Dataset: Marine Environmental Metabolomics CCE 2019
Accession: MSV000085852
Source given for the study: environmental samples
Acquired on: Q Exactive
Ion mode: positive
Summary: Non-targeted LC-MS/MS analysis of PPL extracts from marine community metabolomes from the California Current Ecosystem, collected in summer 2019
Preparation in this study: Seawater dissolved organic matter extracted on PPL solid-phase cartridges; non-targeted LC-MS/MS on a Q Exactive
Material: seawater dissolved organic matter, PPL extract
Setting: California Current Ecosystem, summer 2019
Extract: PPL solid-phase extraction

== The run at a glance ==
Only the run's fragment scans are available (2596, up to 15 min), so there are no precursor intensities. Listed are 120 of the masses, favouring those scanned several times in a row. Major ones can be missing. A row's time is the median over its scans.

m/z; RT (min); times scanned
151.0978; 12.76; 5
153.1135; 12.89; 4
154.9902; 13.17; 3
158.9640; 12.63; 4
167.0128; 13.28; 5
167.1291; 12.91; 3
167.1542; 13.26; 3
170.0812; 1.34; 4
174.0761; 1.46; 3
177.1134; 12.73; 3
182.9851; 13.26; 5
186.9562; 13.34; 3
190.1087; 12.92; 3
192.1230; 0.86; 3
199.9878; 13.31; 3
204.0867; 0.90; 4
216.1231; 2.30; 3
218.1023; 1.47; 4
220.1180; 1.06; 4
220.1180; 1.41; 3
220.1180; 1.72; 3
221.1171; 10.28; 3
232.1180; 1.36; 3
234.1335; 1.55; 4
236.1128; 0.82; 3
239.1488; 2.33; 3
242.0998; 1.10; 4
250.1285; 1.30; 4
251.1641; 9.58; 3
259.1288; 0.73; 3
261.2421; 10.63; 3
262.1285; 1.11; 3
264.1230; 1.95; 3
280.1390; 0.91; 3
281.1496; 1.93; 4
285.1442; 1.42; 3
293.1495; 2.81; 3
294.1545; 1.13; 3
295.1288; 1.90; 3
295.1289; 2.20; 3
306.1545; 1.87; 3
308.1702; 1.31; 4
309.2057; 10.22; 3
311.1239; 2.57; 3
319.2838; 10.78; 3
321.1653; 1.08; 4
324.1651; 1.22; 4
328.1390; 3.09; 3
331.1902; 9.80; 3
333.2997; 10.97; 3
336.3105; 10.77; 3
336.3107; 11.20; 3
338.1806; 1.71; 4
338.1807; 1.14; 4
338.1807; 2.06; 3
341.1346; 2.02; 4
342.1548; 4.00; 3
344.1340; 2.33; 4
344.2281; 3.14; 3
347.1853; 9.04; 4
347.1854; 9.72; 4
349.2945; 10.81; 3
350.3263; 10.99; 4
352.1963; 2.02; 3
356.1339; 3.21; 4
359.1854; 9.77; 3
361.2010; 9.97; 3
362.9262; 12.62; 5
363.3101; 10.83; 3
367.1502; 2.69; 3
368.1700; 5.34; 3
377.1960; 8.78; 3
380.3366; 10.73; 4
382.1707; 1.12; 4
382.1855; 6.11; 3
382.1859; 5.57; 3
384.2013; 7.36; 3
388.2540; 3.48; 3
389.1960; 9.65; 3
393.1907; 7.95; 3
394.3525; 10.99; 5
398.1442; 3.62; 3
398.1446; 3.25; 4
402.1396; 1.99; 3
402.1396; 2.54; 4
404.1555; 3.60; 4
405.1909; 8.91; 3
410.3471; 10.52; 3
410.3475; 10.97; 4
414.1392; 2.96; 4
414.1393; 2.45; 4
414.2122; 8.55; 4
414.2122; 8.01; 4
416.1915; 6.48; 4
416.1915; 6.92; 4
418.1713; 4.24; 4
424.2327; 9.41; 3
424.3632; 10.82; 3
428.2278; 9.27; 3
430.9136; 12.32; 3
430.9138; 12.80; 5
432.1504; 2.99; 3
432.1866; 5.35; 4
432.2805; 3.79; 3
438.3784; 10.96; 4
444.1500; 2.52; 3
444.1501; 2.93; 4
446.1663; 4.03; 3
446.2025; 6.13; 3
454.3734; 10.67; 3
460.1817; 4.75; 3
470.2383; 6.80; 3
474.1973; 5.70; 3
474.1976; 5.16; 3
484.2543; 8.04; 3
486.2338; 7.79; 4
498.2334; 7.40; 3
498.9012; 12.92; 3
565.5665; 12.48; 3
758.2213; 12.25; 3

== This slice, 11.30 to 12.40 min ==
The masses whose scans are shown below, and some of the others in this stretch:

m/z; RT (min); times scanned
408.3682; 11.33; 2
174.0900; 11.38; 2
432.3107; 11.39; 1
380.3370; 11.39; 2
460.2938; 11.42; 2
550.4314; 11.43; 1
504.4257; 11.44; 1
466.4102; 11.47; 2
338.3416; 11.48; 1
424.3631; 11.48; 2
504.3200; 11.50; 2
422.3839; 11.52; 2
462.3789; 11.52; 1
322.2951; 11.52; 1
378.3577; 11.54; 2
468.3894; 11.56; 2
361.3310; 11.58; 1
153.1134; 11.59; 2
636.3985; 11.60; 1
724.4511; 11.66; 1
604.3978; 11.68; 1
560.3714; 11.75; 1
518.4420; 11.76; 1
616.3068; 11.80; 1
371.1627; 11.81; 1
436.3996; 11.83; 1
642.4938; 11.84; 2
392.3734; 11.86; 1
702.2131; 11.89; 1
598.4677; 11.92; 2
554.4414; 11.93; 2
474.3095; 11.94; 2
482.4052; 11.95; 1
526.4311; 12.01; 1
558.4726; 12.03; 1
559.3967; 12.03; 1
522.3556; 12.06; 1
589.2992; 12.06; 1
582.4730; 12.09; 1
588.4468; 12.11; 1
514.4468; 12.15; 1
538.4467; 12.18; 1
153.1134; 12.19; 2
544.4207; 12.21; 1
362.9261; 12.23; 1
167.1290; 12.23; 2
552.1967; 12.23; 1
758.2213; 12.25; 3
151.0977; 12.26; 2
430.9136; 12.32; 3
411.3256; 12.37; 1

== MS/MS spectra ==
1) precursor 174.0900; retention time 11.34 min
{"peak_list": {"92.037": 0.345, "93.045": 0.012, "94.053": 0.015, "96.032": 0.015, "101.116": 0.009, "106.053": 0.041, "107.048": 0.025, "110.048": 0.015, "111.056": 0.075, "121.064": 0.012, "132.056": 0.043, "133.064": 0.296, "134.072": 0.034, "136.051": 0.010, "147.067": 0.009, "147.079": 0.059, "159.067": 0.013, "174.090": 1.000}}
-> Neutral losses: HCN to 147.079. By mass alone: 134.072 C7H8N3+, 132.056 C7H6N3+. Formula: undetermined. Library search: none.

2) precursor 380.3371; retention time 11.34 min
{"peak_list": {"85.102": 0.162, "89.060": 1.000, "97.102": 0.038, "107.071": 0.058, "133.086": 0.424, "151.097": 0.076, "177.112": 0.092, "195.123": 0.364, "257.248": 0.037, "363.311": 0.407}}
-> Likely 3,6,9,12-Tetraoxatetracosan-1-ol, CCCCCCCCCCCCOCCOCCOCCOCCO or a close isomer (C20H42O5, [M+NH4]+). Confidence 0.83.
Peaks:
85.102 C6H13+
107.071 C4H11O3+
151.097 C6H15O4+
195.123 C8H19O5+

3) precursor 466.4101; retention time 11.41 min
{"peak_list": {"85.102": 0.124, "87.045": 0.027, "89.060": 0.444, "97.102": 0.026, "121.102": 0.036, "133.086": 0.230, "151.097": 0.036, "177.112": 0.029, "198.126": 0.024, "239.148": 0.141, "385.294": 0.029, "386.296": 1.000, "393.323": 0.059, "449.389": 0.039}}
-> Ion formula C25H56NO6+; adduct and structure open. This scan alone may not settle the call. Much of the strong signal is not assigned to this ion.

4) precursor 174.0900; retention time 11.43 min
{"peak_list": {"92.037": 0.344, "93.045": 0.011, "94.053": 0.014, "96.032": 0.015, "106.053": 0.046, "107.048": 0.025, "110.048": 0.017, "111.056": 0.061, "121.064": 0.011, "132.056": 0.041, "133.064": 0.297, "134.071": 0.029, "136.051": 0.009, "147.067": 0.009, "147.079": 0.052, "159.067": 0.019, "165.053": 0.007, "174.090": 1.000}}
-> Neutral losses: HCN to 147.079. By mass alone: 134.071 C7H8N3+, 132.056 C7H6N3+. Formula: undetermined. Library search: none.

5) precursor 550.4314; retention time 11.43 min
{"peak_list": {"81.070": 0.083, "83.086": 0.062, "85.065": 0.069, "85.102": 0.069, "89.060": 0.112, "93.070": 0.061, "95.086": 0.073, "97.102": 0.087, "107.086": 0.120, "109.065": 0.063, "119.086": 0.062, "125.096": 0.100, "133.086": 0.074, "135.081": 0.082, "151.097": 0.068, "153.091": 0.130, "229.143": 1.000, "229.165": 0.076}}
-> By mass alone: 151.097 C6H15O4+, 135.081 C9H11O+, 133.086 C6H13O3+, 125.096 C8H13O+, 119.086 C9H11+, 109.065 C7H9O+, 107.086 C8H11+, 97.102 C7H13+, 95.086 C7H11+, 93.070 C7H9+, 89.060 C4H9O2+, 85.102 C6H13+, 85.065 C5H9O+, 83.086 C6H11+, 81.070 C6H9+. Formula: undetermined. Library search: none.

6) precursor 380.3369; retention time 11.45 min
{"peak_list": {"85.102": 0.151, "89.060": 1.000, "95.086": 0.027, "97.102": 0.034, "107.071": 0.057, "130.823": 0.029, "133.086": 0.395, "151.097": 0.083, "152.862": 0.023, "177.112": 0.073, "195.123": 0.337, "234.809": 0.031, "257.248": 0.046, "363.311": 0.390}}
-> Likely 3,6,9,12-Tetraoxatetracosan-1-ol, CCCCCCCCCCCCOCCOCCOCCOCCO or a close isomer (C20H42O5, [M+NH4]+). Confidence 0.83.
Peaks:
85.102 C6H13+
107.071 C4H11O3+
151.097 C6H15O4+
195.123 C8H19O5+
363.311 C20H43O5+ (loss of NH3)

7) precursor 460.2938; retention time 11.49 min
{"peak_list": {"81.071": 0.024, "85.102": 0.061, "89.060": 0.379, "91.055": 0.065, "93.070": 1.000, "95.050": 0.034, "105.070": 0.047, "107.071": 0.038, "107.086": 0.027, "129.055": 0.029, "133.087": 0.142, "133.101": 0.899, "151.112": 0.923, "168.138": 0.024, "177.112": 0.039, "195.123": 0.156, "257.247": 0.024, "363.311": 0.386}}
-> Likely CCCCCCCCCCCCOCCOCCOCCOCCOS(=O)(=O)O or a close isomer (C20H42O8S, [M+NH4]+). Confidence 0.71. Likely class: Organic sulfuric acids and derivatives. This scan alone may not settle the call.
Peaks:
85.102 C6H13+
89.060 C4H9O2+
91.055 C7H7+
93.070 C7H9+
105.070 C8H9+
133.087 C6H13O3+
133.101 C10H13+
151.112 C10H15O+
195.123 C8H19O5+

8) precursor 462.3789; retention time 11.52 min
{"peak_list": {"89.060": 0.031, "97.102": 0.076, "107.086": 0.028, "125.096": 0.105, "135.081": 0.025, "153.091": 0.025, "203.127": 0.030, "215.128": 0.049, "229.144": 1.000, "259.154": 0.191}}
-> C25H52NO6+; most likely C25H48O6 as [M+NH4]+. No structure assigned. Confidence 0.96.
Peaks:
97.102 C7H13+
125.096 C8H13O+
215.128 C11H19O4+
229.144 C12H21O4+

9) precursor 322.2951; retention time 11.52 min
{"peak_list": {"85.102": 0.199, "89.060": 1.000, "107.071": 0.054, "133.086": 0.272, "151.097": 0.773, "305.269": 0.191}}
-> [M+NH4]+ of C17H36O4; a weak lead is 2-[2-(2-undecoxyethoxy)ethoxy]ethanol, CCCCCCCCCCCOCCOCCOCCO or something close to it. Confidence 0.69. Likely class: Organooxygen compounds.
Peaks:
85.102 C6H13+
107.071 C4H11O3+
151.097 C6H15O4+
305.269 C17H37O4+ (loss of NH3)

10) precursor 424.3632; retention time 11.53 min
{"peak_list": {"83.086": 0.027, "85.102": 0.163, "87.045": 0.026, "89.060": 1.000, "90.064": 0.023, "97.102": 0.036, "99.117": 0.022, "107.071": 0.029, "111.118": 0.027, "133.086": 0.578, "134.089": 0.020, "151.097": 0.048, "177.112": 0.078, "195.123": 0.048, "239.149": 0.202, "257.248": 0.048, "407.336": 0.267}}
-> Likely Laureth-5, CCCCCCCCCCCCOCCOCCOCCOCCOCCO or a close isomer (C22H46O6, [M+NH4]+). Confidence 0.82. Likely class: Organooxygen compounds.
Peaks:
85.102 C6H13+
151.097 C6H15O4+
195.123 C8H19O5+
239.149 C10H23O6+

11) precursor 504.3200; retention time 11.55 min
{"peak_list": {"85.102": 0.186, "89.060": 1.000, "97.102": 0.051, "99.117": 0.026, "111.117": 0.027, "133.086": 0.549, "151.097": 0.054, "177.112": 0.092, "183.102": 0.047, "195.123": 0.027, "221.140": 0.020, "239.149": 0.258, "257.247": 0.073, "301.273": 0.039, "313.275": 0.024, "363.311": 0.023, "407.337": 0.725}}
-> Likely C12-alkyl-5-ethoxy-sulfate, CCCCCCCCCCCCOCCOCCOCCOCCOCCOS(=O)(=O)O or a close isomer (C22H46O9S, [M+NH4]+). Confidence 0.74.
Peaks:
85.102 C6H13+
89.060 C4H9O2+
97.102 C7H13+
133.086 C6H13O3+
151.097 C6H15O4+
177.112 C8H17O4+
183.102 C10H15O3+
239.149 C10H23O6+
257.247 C16H33O2+

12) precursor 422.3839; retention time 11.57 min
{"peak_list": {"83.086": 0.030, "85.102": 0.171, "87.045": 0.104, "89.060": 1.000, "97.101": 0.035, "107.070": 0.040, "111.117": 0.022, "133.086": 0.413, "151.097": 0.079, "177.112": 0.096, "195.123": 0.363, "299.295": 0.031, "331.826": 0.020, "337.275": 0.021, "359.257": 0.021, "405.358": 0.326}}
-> [M+NH4]+ of C23H48O5; a weak lead is 2-[2-[2-(2-pentadecoxyethoxy)ethoxy]ethoxy]ethanol, CCCCCCCCCCCCCCCOCCOCCOCCOCCO or something close to it. Confidence 0.52. Likely class: Organooxygen compounds.
Peaks:
85.102 C6H13+
87.045 C4H7O2+
151.097 C6H15O4+
195.123 C8H19O5+
405.358 C23H49O5+ (loss of NH3)

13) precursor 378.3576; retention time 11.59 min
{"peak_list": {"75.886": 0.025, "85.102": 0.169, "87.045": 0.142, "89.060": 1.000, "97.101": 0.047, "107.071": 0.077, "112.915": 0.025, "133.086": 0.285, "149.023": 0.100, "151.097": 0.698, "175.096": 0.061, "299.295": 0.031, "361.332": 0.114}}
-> [M+NH4]+ of C21H44O4; a weak lead is 2-[2-(2-pentadecoxyethoxy)ethoxy]ethanol, CCCCCCCCCCCCCCCOCCOCCOCCO or something close to it. Confidence 0.65.
Peaks:
85.102 C6H13+
87.045 C4H7O2+
97.101 C7H13+
107.071 C4H11O3+
151.097 C6H15O4+
361.332 C21H45O4+ (loss of NH3)

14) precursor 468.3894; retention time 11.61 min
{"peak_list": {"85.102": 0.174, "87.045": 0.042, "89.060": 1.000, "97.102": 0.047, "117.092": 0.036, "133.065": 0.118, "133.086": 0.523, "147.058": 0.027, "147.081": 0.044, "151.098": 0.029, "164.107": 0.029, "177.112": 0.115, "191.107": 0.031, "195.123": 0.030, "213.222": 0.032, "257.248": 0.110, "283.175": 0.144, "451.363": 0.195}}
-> C24H54NO7+; most likely C24H50O7 as [M+NH4]+. No structure assigned. Confidence 0.81.
Structure candidates for C24H50O7 [M+NH4]+, most likely first:
Hexaethylene glycol monododecyl ether, CCCCCCCCCCCCOCCOCCOCCOCCOCCOCCO, p=0.38
CCCCCCCCCCC(C)OCCOCCOCCOCCOCCOCCO (in silico), p=0.05
other, p=0.57
Peaks:
85.102 C6H13+
87.045 C4H7O2+
97.102 C7H13+
133.065 C9H9O+
147.081 C10H11O+
257.248 C16H33O2+

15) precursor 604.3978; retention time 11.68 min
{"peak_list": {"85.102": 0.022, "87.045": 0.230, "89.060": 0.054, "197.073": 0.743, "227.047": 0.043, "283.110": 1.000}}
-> Ion formula C36H55NNaO5+; adduct and structure open. This ion alone may not settle the call. Confidence 0.92.
Peaks:
87.045 C4H7O2+

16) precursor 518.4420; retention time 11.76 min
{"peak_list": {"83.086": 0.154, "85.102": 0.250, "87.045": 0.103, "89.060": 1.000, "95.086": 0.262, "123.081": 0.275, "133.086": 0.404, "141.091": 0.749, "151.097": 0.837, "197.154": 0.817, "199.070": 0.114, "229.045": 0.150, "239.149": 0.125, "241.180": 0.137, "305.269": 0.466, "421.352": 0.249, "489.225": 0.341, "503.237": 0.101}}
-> C29H60NO6+; most likely C29H56O6 as [M+NH4]+. No structure assigned. Confidence 0.98.
Peaks:
83.086 C6H11+
85.102 C6H13+
87.045 C4H7O2+
95.086 C7H11+
123.081 C8H11O+
141.091 C8H13O2+
151.097 C6H15O4+
197.154 C12H21O2+
239.149 C10H23O6+
241.180 C14H25O3+
305.269 C17H37O4+

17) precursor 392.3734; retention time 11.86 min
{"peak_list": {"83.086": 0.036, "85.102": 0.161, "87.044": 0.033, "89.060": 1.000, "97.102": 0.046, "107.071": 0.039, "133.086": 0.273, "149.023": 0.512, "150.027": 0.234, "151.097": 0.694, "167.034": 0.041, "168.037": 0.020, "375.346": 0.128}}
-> C22H50NO4+; most likely C22H46O4 as [M+NH4]+. No structure assigned. Confidence 0.92.
Structure candidates for C22H46O4 [M+NH4]+, most likely first:
2-[2-(2-hexadecoxyethoxy)ethoxy]ethanol, CCCCCCCCCCCCCCCCOCCOCCOCCO, p=0.52
2-[2-[2-(2-hexyldecoxy)ethoxy]ethoxy]ethanol, CCCCCCCCC(CCCCCC)COCCOCCOCCO, p=0.04
CC(C)CCCCCCCCCCCCCOCCOCCOCCO (in silico), p=0.03
other, p=0.41
Peaks:
85.102 C6H13+
97.102 C7H13+
151.097 C6H15O4+

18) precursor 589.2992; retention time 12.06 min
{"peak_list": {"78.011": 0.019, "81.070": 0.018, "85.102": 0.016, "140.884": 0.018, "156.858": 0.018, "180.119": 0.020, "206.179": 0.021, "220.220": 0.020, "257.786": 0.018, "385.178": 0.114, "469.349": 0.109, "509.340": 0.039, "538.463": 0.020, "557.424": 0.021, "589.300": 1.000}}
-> By mass alone: 85.102 C6H13+, 81.070 C6H9+. Formula: undetermined. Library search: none.

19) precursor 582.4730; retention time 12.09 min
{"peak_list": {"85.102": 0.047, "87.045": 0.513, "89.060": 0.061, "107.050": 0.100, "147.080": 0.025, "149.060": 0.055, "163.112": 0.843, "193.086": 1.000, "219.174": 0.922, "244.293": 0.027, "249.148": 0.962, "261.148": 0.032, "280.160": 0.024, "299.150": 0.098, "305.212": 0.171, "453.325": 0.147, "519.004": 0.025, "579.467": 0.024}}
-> C34H64NO6+; most likely C34H60O6 as [M+NH4]+. No structure assigned. Confidence 0.99.
Structure candidates for C34H60O6 [M+NH4]+, most likely first:
CCCCCCCCCCCOCCOCCOCCOC(=O)CCc1cc(C(C)(C)C)c(O)c(C(C)(C)C)c1 (in silico), p=0.15
other, p=0.85
Peaks:
85.102 C6H13+
87.045 C4H7O2+
107.050 C7H7O+
149.060 C9H9O2+
163.112 C11H15O+
193.086 C11H13O3+
219.174 C15H23O+
299.150 C15H23O6+
305.212 C19H29O3+

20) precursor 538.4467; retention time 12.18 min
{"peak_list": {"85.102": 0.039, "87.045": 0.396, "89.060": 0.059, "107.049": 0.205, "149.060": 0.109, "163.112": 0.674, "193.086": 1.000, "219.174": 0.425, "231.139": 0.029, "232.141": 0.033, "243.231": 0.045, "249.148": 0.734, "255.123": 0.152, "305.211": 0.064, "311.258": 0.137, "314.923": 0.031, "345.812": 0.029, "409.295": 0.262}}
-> C32H60NO5+; most likely C32H56O5 as [M+NH4]+. No structure assigned. Confidence 0.99.
Structure candidates for C32H56O5 [M+NH4]+, most likely first:
CCCCCCCCCCCOCCOCCOC(=O)CCc1cc(C(C)(C)C)c(O)c(C(C)(C)C)c1 (in silico), p=0.17
other, p=0.83
Peaks:
87.045 C4H7O2+
107.049 C7H7O+
149.060 C9H9O2+
163.112 C11H15O+
193.086 C11H13O3+
219.174 C15H23O+
249.148 C15H21O3+

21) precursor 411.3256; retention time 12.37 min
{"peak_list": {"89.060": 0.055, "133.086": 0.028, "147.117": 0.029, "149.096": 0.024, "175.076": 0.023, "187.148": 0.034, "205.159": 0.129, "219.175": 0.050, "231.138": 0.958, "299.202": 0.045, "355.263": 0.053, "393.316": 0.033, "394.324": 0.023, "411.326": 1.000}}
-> Ion formula C28H43O2+; adduct and structure open. Confidence 0.99.
Peaks:
205.159 C14H21O+
219.175 C15H23O+
231.138 C15H19O2+
299.202 C20H27O2+
355.263 C24H35O2+ (loss of C4H8)
411.326 C28H43O2+ precursor

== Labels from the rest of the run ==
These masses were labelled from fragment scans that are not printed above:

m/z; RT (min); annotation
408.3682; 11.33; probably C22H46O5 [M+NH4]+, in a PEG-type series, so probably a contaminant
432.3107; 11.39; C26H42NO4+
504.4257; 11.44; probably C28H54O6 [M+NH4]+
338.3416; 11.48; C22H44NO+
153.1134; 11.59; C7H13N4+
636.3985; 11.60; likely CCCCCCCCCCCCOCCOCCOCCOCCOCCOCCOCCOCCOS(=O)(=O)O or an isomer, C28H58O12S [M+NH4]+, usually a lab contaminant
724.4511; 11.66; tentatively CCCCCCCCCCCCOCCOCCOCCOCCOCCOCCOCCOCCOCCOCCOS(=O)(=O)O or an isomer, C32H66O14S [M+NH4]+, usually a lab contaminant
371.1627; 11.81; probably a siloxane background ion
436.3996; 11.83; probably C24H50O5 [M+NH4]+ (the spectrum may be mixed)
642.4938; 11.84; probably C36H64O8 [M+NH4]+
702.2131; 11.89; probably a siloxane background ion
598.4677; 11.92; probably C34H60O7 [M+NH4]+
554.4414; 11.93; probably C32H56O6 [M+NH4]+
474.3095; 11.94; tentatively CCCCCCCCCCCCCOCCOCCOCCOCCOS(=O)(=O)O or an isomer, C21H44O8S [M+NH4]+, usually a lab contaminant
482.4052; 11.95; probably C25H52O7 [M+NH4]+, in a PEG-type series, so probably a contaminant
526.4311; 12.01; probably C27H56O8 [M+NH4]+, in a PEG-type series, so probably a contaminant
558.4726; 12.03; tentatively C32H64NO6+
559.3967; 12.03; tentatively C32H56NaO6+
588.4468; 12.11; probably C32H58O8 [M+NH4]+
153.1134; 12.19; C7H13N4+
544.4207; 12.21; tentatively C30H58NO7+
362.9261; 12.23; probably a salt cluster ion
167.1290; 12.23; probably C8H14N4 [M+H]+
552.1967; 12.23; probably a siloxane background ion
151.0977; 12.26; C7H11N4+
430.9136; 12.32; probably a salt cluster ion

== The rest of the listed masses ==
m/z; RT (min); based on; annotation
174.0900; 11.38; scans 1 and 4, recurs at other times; unknown (perhaps background, or a peak's tail)
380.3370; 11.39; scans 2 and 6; likely 3,6,9,12-Tetraoxatetracosan-1-ol or an isomer, C20H42O5 [M+NH4]+, usually a lab contaminant
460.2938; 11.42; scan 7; likely CCCCCCCCCCCCOCCOCCOCCOCCOS(=O)(=O)O or an isomer, C20H42O8S [M+NH4]+, usually a lab contaminant
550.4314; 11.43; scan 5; unknown
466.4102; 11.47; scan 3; probably C25H56NO6+ (the spectrum may be mixed), in a PEG-type series, so probably a contaminant
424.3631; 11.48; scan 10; likely Laureth-5 or an isomer, C22H46O6 [M+NH4]+, usually a lab contaminant
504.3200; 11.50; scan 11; likely C12-alkyl-5-ethoxy-sulfate or an isomer, C22H46O9S [M+NH4]+, usually a lab contaminant
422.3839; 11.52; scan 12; tentatively 2-[2-[2-(2-pentadecoxyethoxy)ethoxy]ethoxy]ethanol or an isomer, C23H48O5 [M+NH4]+, usually a lab contaminant
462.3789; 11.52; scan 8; probably C25H48O6 [M+NH4]+
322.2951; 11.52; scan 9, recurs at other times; tentatively 2-[2-(2-undecoxyethoxy)ethoxy]ethanol or an isomer, C17H36O4 [M+NH4]+, usually a lab contaminant (perhaps background, or a peak's tail)
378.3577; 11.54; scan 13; tentatively 2-[2-(2-pentadecoxyethoxy)ethoxy]ethanol or an isomer, C21H44O4 [M+NH4]+, usually a lab contaminant
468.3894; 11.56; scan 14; probably C24H50O7 [M+NH4]+, in a PEG-type series, so probably a contaminant
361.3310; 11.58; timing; probably [M+H]+ of the molecule that gives 378.3577 (tentatively 2-[2-(2-pentadecoxyethoxy)ethoxy]ethanol or an isomer), usually a lab contaminant
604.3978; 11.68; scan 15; probably C36H55NNaO5+
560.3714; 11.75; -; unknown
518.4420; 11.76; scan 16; probably C29H56O6 [M+NH4]+
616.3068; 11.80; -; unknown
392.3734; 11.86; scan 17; probably C22H46O4 [M+NH4]+
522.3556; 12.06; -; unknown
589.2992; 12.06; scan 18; unknown
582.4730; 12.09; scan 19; probably C34H60O6 [M+NH4]+
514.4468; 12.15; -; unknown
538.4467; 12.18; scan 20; probably C32H56O5 [M+NH4]+
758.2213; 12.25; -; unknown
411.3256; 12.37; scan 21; C28H43O2+

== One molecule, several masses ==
- At 11.54 min, 2 masses probably come from one molecule, tentatively 2-[2-(2-pentadecoxyethoxy)ethoxy]ethanol or an isomer (C21H44O4), usually a lab contaminant: 378.3577 [M+NH4]+ and 361.3310 [M+H]+.